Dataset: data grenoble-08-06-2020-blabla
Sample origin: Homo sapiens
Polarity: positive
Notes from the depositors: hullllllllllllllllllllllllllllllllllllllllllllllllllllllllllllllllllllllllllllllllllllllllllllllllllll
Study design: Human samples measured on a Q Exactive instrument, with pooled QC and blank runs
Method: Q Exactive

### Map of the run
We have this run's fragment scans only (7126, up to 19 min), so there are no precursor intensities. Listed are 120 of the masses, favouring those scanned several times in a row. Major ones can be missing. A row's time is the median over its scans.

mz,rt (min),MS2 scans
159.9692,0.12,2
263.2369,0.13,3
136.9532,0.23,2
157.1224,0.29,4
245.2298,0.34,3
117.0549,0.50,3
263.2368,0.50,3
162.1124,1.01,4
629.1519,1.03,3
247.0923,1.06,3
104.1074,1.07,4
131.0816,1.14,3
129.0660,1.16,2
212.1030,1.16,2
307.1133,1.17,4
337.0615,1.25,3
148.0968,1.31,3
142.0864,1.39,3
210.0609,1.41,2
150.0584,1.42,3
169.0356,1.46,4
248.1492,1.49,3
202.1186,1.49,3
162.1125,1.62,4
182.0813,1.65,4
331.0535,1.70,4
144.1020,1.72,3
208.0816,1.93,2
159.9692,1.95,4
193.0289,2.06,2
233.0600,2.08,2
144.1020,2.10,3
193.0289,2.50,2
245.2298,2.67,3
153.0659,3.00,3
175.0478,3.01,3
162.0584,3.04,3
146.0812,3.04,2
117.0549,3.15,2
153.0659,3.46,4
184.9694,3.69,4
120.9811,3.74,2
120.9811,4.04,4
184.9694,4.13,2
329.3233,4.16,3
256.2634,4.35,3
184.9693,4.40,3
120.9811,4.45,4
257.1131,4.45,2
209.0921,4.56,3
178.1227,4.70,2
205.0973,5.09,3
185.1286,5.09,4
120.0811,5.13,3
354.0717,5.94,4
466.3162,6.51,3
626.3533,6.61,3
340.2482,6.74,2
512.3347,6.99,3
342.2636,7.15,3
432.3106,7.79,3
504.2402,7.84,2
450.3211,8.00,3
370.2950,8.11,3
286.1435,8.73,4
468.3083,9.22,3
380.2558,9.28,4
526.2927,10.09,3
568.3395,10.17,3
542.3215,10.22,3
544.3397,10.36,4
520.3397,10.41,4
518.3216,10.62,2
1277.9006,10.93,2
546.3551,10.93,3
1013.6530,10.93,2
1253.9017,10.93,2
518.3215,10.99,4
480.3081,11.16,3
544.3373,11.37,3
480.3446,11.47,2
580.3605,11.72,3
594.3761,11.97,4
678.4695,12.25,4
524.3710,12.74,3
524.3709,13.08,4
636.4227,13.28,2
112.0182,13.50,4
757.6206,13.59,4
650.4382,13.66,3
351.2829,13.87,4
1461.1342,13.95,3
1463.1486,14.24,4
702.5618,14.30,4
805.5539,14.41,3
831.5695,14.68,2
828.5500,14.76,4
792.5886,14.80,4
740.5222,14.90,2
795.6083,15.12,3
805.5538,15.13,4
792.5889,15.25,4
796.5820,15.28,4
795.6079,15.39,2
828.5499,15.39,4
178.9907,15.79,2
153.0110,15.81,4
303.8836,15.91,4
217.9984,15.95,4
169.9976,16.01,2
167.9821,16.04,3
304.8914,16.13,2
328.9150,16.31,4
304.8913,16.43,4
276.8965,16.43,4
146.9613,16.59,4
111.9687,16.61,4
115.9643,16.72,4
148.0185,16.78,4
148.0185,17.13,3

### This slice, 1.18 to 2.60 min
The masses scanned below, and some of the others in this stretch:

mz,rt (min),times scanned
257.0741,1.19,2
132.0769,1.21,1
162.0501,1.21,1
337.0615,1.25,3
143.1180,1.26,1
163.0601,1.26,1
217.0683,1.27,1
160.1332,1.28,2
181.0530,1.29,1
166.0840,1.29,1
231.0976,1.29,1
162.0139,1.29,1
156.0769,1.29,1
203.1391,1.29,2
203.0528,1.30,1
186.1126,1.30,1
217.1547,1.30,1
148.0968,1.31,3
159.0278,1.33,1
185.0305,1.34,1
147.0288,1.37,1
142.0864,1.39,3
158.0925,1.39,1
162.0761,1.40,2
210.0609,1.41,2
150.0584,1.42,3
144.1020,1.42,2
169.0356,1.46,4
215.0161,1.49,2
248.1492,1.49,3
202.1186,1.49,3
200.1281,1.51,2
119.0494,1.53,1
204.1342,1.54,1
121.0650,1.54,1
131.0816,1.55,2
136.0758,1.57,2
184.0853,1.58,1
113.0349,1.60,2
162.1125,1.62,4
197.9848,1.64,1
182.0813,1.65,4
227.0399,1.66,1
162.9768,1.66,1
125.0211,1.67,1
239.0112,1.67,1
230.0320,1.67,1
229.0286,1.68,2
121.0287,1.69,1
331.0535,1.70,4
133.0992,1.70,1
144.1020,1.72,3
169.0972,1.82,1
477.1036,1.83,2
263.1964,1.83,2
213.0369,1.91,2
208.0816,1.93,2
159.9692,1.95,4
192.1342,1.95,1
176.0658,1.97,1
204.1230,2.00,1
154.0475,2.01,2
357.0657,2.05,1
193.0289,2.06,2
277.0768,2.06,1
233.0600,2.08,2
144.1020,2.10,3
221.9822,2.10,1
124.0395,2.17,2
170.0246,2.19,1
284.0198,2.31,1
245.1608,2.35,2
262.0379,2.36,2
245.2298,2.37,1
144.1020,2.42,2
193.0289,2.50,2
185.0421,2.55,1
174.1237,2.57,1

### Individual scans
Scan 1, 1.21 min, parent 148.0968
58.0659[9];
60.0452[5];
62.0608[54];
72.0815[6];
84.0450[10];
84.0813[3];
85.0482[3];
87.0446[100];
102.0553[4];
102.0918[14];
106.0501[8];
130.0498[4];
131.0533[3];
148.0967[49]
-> The ion is C6H14NO3+.
Annotated peaks:
58.0659: C3H8N+ (C3H6O3 lost)
60.0452: C2H6NO+ (C4H8O2 lost)
62.0608: C2H8NO+ (C4H6O2 lost)
72.0815: C4H10N+ (C2H4O3 lost)
84.0450: C4H6NO+
87.0446: C4H7O2+ (C2H7NO lost)
102.0918: C5H12NO+ (CH2O2 lost)
106.0501: C3H8NO3+ (C3H6 lost)
148.0967: C6H14NO3+ precursor

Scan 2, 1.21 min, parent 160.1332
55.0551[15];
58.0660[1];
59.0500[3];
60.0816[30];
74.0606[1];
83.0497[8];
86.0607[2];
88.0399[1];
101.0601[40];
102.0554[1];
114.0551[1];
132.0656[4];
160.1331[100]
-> The ion is C8H18NO2+.
Annotated peaks:
55.0551: C4H7+
59.0500: C3H7O+
60.0816: C3H10N+
83.0497: C5H7O+
86.0607: C4H8NO+ (C4H10O lost)
101.0601: C5H9O2+ (C3H9N lost)
160.1331: C8H18NO2+ precursor

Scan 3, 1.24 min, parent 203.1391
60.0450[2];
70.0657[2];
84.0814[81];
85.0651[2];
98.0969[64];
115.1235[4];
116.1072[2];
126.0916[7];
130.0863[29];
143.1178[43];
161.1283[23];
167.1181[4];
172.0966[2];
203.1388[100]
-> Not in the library, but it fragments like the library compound (CCCNCCCCC(NC(C)=O)C(=O)O) offset by -28.0313 = -C2H4. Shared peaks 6, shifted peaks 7. Formula C9H18N2O3, [M+H]+.
Annotated peaks:
84.0814: C5H10N+
85.0651: C5H9O+
98.0969: C6H12N+
115.1235: C6H15N2+ (C3H4O3 lost)
116.1072: C6H14NO+ (C3H5NO2 lost)
126.0916: C7H12NO+ (C2H7NO2 lost)
130.0863: C6H12NO2+ (C3H7NO lost)
143.1178: C7H15N2O+ (C2H4O2 lost)
161.1283: C7H17N2O2+ (C2H2O lost)
167.1181: C9H15N2O+ (2 H2O lost)
172.0966: C8H14NO3+ (CH5N lost)
203.1388: C9H19N2O3+ precursor

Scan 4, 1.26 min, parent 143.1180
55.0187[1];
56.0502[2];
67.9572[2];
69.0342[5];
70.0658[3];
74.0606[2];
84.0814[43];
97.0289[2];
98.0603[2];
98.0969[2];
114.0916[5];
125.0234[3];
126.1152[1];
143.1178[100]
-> The ion is C7H15N2O+.
Annotated peaks:
56.0502: C3H6N+ (C4H9NO lost)
69.0342: C4H5O+ (C3H10N2 lost)
70.0658: C4H8N+ (C3H7NO lost)
74.0606: C3H8NO+ (C4H7N lost)
84.0814: C5H10N+ (C2H5NO lost)
98.0603: C5H8NO+ (C2H7N lost)
98.0969: C6H12N+ (CH3NO lost)
114.0916: C6H12NO+ (CH3N lost)
143.1178: C7H15N2O+ precursor

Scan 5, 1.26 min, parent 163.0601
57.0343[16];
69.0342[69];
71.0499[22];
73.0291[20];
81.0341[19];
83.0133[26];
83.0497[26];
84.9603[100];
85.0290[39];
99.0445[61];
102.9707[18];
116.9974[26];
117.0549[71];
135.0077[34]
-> The ion is C6H11O5+.
Annotated peaks:
57.0343: C3H5O+
69.0342: C4H5O+ (C2H6O4 lost)
71.0499: C4H7O+ (C2H4O4 lost)
73.0291: C3H5O2+ (C3H6O3 lost)
81.0341: C5H5O+
83.0133: C4H3O2+
83.0497: C5H7O+ (CH4O4 lost)
85.0290: C4H5O2+ (C2H6O3 lost)
99.0445: C5H7O2+ (CH2O2 + H2O lost)
117.0549: C5H9O3+ (CH2O2 lost)

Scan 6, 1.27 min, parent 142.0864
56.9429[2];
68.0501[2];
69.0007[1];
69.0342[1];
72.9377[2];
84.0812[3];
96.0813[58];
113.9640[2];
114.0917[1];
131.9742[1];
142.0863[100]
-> The ion is C7H12NO2+. Likely class: Carboxylic acids and derivatives. Possibly formed in the source.
Annotated peaks:
84.0812: C5H10N+ (C2H2O2 lost)
96.0813: C6H10N+ (CH2O2 lost)
142.0863: C7H12NO2+ precursor

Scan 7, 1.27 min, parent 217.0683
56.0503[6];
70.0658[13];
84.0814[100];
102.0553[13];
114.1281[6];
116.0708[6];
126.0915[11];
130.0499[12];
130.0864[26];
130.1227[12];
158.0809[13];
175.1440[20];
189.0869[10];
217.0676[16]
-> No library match. No formula scored well.

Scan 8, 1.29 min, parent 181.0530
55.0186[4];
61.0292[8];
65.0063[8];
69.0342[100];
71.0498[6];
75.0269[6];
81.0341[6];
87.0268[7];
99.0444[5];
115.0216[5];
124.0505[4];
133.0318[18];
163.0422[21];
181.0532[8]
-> C6H13O4S+; most likely C6H12O4S as [M+H]+. No structure assigned.
Annotated peaks:
55.0186: C3H3O+
61.0292: C2H5O2+
65.0063: CH5OS+
69.0342: C4H5O+
71.0498: C4H7O+
75.0269: C3H7S+
81.0341: C5H5O+
87.0268: C4H7S+ (C2H6O4 lost)
99.0444: C5H7O2+
115.0216: C5H7OS+
133.0318: C5H9O2S+ (CH4O2 lost)
163.0422: C6H11O3S+ (H2O lost)
181.0532: C6H13O4S+ precursor
Chance of each structure for C6H12O4S [M+H]+:
7% C[S+]([O-])C=CC(O)C(O)CO (in silico)
4% 5-(hydroxymethyl)-3-methylsulfanyloxolane-2,4-diol, CSC1C(O)OC(CO)C1O
3% 2-(hydroxymethyl)-4-methylsulfanyloxolane-3,4-diol, CSC1(O)COC(CO)C1O
86% none of these

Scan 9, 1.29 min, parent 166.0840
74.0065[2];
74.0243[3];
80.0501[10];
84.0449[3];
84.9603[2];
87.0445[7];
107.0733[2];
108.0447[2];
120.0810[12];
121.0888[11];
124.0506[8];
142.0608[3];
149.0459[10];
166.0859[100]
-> Ion formula probably C9H12NO2+.
Annotated peaks:
74.0243: C2H4NO2+ (C7H8 lost)
80.0501: C5H6N+ (C4H6O2 lost)
84.0449: C4H6NO+ (C5H6O lost)
87.0445: C4H7O2+ (C5H5N lost)
107.0733: C7H9N+•
108.0447: C6H6NO+ (C3H6O lost)
120.0810: C8H10N+ (CH2O2 lost)
121.0888: C8H11N+•
166.0859: C9H12NO2+ precursor

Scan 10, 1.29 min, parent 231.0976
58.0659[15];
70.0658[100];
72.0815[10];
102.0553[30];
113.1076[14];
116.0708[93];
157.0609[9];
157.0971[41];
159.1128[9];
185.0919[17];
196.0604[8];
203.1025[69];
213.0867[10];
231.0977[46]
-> C9H15N2O5+; most likely C9H14N2O5 as [M+H]+. No structure assigned. Likely class: Carboxylic acids and derivatives.
Annotated peaks:
58.0659: C3H8N+
70.0658: C4H8N+
72.0815: C4H10N+
102.0553: C4H8NO2+
113.1076: C6H13N2+
116.0708: C5H10NO2+
157.0609: C6H9N2O3+ (C3H6O2 lost)
157.0971: C7H13N2O2+ (C2H2O3 lost)
159.1128: C7H15N2O2+ (C2O3 lost)
185.0919: C8H13N2O3+ (CH2O2 lost)
196.0604: C9H10NO4+ (H2O + NH3 lost)
203.1025: C8H15N2O4+ (CO lost)
231.0977: C9H15N2O5+ precursor

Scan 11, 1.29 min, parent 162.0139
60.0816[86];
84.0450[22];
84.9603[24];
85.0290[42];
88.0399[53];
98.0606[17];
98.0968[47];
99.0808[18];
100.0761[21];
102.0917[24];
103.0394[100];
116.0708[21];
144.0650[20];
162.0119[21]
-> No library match. No formula scored well.

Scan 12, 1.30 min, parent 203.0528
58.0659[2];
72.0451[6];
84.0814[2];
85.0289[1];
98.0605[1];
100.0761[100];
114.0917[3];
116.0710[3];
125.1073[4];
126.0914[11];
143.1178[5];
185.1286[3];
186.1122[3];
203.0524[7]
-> Ion formula probably C6H12NaO6+. Much of the strong signal is not assigned to this ion.

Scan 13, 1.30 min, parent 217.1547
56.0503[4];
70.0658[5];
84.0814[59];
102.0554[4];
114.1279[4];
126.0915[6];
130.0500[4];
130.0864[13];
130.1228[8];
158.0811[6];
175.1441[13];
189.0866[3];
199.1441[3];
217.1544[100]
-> Tentatively N2-acetyl,N6,N6-dimethyllysine, CC(=O)NC(CCCCN(C)C)C(=O)O (C10H20N2O3, [M+H]+).
Annotated peaks:
56.0503: C3H6N+
70.0658: C4H8N+
84.0814: C5H10N+
102.0554: C4H8NO2+
114.1279: C7H16N+
126.0915: C7H12NO+ (C3H9NO2 lost)
130.0500: C5H8NO3+ (C5H13N lost)
130.0864: C6H12NO2+ (C4H9NO lost)
130.1228: C7H16NO+ (C3H5NO2 lost)
158.0811: C7H12NO3+ (C3H9N lost)
175.1441: C8H19N2O2+ (C2H2O lost)
199.1441: C10H19N2O2+ (H2O lost)
217.1544: C10H21N2O3+ precursor
Chance of each structure for C10H20N2O3 [M+H]+:
67% N2-acetyl,N6,N6-dimethyllysine, CC(=O)NC(CCCCN(C)C)C(=O)O
33% none of these

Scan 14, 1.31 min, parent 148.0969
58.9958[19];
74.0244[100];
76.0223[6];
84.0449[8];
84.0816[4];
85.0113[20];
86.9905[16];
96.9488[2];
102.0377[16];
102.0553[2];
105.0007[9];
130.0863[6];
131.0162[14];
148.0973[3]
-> The ion is C6H14NO3+. Likely class: Carboxylic acids and derivatives.
Annotated peaks:
74.0244: C2H4NO2+ (C4H10O lost)
84.0449: C4H6NO+
84.0816: C5H10N+ (CH2O2 + H2O lost)
130.0863: C6H12NO2+ (H2O lost)
148.0973: C6H14NO3+ precursor

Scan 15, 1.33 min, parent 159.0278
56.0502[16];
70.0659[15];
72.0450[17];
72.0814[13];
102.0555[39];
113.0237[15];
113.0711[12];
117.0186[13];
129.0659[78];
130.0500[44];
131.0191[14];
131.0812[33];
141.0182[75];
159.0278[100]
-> Ion formula probably C5H4N4NaO+. This ion alone may not settle the call.

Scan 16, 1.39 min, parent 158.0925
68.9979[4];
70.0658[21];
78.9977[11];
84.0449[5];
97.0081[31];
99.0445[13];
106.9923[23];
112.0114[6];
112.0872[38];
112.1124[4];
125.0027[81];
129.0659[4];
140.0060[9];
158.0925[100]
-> C6H12N3O2+; most likely C6H11N3O2 as [M+H]+. No structure assigned.

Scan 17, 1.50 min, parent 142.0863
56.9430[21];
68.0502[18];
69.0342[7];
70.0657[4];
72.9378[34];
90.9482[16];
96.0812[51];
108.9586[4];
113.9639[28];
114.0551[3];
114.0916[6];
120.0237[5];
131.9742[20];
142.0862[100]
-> Ion formula probably C7H12NO2+.

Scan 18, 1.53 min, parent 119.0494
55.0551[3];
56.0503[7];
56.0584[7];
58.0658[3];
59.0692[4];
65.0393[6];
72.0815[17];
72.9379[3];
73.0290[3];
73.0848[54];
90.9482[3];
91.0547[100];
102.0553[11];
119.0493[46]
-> Ion formula probably C8H7O+. The call may need more than this one scan.
Annotated peaks:
65.0393: C5H5+ (C3H2O lost)
91.0547: C7H7+ (CO lost)
119.0493: C8H7O+ precursor

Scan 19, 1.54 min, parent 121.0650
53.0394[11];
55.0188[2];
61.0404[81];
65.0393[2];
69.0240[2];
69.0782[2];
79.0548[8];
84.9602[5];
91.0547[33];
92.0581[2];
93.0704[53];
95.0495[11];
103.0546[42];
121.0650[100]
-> The ion is C8H9O+.
Annotated peaks:
53.0394: C4H5+ (C4H4O lost)
79.0548: C6H7+ (C2H2O lost)
91.0547: C7H7+ (CH2O lost)
93.0704: C7H9+ (CO lost)
95.0495: C6H7O+ (C2H2 lost)
103.0546: C8H7+ (H2O lost)
121.0650: C8H9O+ precursor

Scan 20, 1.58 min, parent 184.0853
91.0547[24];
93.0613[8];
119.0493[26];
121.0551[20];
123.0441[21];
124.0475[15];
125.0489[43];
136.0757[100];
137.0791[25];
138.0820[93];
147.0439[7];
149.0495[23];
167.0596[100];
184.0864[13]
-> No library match. No formula scored well. Neutral losses: NH3 to 167.0596, H2O + NH3 to 149.0495. By mass alone: 136.0757 C8H10NO+, 123.0441 C7H7O2+, 91.0547 C7H7+. Commonly read as 136.0757 (tyrosine immonium), 91.0547 (benzyl or tropylium), though other structures fit.

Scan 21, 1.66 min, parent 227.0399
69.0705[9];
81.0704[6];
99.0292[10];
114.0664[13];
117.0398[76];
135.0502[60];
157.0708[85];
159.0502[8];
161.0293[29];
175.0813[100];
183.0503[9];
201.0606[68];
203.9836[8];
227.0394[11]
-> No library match. No formula scored well. By mass alone: 69.0705 C5H9+.

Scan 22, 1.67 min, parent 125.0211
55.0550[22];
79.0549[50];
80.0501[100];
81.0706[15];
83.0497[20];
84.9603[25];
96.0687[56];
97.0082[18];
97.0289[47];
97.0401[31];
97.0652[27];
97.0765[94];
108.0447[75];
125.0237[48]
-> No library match. No formula scored well.

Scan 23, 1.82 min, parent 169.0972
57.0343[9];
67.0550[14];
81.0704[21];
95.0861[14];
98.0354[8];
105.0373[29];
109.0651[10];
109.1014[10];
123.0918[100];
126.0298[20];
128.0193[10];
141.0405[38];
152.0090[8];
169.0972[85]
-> C8H13N2O2+; most likely C8H12N2O2 as [M+H]+. No structure assigned.
Annotated peaks:
57.0343: C3H5O+
67.0550: C5H7+
81.0704: C6H9+ (C2H4N2O2 lost)
95.0861: C7H11+ (CH2N2O2 lost)
109.0651: C7H9O+ (CH4N2O lost)
123.0918: C7H11N2+ (CH2O2 lost)
169.0972: C8H13N2O2+ precursor

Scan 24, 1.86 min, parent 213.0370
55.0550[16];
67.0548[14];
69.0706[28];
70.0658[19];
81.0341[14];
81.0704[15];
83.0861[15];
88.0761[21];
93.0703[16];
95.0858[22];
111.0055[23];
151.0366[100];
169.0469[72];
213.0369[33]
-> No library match. No formula scored well. Neutral losses: CO2 to 169.0469. By mass alone: 81.0341 C5H5O+.

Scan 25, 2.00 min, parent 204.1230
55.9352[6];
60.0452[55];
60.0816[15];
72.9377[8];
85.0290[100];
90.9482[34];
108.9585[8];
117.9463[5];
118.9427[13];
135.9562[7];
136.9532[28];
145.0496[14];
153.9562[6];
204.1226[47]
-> The ion is C9H18NO4+. A better scan would help confirm this.
Annotated peaks:
60.0452: C2H6NO+
60.0816: C3H10N+
85.0290: C4H5O2+
145.0496: C6H9O4+ (C3H9N lost)
204.1226: C9H18NO4+ precursor

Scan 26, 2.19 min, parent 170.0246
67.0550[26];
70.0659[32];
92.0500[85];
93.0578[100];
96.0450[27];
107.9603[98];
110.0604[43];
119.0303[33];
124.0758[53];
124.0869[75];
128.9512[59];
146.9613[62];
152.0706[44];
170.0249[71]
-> The ion is C5H9NNaO2S+. This ion alone may not settle the call.

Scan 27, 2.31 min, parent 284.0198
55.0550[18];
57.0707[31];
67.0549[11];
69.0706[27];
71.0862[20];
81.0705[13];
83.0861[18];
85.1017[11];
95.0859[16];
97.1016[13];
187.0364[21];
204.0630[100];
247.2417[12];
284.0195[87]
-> C9H11NNaO6S+; most likely C9H11NO6S as [M+Na]+. No structure assigned.
Annotated peaks:
55.0550: C4H7+
57.0707: C4H9+
67.0549: C5H7+
69.0706: C5H9+
81.0705: C6H9+
83.0861: C6H11+
95.0859: C7H11+
187.0364: C9H8NaO3+ (H3NO3S lost)
204.0630: C9H11NNaO3+ (SO3 lost)
284.0195: C9H11NNaO6S+ precursor
Chance of each structure for C9H11NO6S [M+Na]+:
15% tyrosine O-sulfate, NC(Cc1ccc(OS(=O)(=O)O)cc1)C(=O)O
85% none of these

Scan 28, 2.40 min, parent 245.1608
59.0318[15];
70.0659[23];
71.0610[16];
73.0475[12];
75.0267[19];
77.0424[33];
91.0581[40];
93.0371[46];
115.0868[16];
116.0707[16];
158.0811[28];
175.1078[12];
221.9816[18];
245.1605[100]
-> C10H21N4O3+; most likely C10H20N4O3 as [M+H]+. No structure assigned.

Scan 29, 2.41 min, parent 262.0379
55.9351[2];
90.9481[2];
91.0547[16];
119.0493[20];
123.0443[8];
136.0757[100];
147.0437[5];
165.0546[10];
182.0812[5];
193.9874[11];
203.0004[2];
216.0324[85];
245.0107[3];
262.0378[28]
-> Appears at about the same time as scan 27, and the two masses fit one molecule, C9H11NO6S, as [M+Na]+ there and [M+H]+ here. Likely tyrosine O-sulfate, NC(Cc1ccc(OS(=O)(=O)O)cc1)C(=O)O (C9H11NO6S, [M+H]+).
Annotated peaks:
91.0547: C7H7+ benzyl/tropylium
119.0493: C8H7O+
123.0443: C7H7O2+
136.0757: C8H10NO+ tyrosine immonium
165.0546: C9H9O3+ (H3NO3S lost)
182.0812: C9H12NO3+ (piece *Oc1ccc(CC(N)C(=O)O)cc1)
216.0324: C8H10NO4S+ (CH2O2 lost)
262.0378: C9H12NO6S+ precursor
Chance of each structure for C9H11NO6S [M+H]+:
77% tyrosine O-sulfate, NC(Cc1ccc(OS(=O)(=O)O)cc1)C(=O)O
23% none of these

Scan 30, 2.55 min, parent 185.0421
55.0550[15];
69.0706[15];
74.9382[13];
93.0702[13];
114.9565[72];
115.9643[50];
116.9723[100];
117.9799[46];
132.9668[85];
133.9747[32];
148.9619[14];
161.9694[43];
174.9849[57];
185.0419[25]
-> Ion formula probably C6H10NaO5+. Much of the strong signal is not assigned to this ion.

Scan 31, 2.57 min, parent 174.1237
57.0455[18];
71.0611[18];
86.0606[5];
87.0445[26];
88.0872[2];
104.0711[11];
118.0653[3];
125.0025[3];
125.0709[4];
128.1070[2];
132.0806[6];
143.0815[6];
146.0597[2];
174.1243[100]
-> C7H16N3O2+; most likely C7H15N3O2 as [M+H]+. No structure assigned. Likely class: Carboxylic acids and derivatives.
Annotated peaks:
57.0455: C2H5N2+
71.0611: C3H7N2+
86.0606: C4H8NO+ (C3H8N2O lost)
87.0445: C4H7O2+ (C3H9N3 lost)
88.0872: C3H10N3+ (C4H6O2 lost)
104.0711: C4H10NO2+ (C3H6N2 lost)
125.0709: C6H9N2O+
143.0815: C6H11N2O2+ (CH5N lost)
174.1243: C7H16N3O2+ precursor
Chance of each structure for C7H15N3O2 [M+H]+:
23% CN=C(NC)NCCCC(=O)O (in silico)
77% none of these

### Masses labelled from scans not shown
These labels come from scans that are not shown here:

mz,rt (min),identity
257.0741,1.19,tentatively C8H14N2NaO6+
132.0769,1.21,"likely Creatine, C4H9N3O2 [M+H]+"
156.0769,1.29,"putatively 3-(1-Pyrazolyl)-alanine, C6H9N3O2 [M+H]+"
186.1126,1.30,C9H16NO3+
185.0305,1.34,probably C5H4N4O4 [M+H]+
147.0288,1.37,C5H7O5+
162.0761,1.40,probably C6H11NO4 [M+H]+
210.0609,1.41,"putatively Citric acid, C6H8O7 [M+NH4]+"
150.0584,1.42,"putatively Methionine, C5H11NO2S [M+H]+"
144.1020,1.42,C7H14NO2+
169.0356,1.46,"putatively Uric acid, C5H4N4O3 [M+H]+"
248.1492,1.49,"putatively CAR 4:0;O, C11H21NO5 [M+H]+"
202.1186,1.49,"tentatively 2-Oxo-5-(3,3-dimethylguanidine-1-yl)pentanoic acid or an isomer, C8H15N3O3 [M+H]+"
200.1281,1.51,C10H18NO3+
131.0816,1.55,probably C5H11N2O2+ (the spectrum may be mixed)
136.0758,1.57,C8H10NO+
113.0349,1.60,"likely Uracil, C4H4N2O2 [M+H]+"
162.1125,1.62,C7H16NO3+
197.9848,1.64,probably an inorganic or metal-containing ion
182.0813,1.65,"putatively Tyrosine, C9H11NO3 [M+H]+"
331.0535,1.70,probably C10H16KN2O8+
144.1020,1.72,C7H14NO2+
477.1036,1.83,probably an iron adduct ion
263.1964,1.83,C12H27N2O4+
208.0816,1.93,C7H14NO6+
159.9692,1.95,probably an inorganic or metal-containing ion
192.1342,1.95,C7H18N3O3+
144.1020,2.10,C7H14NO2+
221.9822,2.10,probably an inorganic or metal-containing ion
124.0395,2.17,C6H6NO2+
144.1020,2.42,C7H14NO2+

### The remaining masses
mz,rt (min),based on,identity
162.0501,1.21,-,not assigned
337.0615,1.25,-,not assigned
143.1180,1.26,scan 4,C7H15N2O+
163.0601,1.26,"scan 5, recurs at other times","C6H11O5+ (perhaps background, or a peak's tail)"
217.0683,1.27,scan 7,not assigned
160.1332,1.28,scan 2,C8H18NO2+
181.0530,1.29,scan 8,probably C6H12O4S [M+H]+
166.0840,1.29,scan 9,tentatively C9H12NO2+
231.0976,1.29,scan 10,probably C9H14N2O5 [M+H]+
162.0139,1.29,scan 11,not assigned
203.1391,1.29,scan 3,probably C9H18N2O3 [M+H]+
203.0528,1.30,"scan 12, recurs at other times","tentatively C6H12NaO6+ (the spectrum may be mixed) (perhaps background, or a peak's tail)"
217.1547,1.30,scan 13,"tentatively N2-acetyl,N6,N6-dimethyllysine, C10H20N2O3 [M+H]+"
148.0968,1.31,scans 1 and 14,C6H14NO3+
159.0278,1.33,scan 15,tentatively C5H4N4NaO+
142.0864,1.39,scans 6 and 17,C7H12NO2+
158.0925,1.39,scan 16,probably C6H11N3O2 [M+H]+
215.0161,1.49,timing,probably [M+Na]+ of the molecule that gives 210.0609 (putatively Citric acid)
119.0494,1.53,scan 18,tentatively C8H7O+
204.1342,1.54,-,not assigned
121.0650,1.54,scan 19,C8H9O+
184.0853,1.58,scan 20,not assigned
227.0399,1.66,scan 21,not assigned
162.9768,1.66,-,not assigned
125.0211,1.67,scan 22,not assigned
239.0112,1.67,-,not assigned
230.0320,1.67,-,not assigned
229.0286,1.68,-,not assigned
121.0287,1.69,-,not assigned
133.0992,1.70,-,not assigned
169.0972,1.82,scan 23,probably C8H12N2O2 [M+H]+
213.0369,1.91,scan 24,not assigned
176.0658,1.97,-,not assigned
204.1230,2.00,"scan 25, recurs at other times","probably C9H18NO4+ (perhaps background, or a peak's tail)"
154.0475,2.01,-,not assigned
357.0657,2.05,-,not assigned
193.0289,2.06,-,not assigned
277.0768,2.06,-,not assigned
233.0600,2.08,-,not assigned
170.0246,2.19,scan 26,probably C5H9NNaO2S+
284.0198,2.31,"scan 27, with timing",probably [M+Na]+ of the molecule that gives 262.0379 (likely tyrosine O-sulfate)
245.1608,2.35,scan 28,probably C10H20N4O3 [M+H]+
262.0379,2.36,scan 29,"likely tyrosine O-sulfate, C9H11NO6S [M+H]+"
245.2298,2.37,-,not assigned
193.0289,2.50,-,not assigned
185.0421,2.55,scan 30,tentatively C6H10NaO5+ (the spectrum may be mixed)
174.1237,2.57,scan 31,probably C7H15N3O2 [M+H]+

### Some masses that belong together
- At 1.41 min, 2 masses probably come from one molecule, putatively Citric acid (C6H8O7): 210.0609 [M+NH4]+ and 215.0161 [M+Na]+.
- At 2.36 min, 2 masses probably come from one molecule, likely tyrosine O-sulfate (C9H11NO6S): 262.0379 [M+H]+ and 284.0198 [M+Na]+.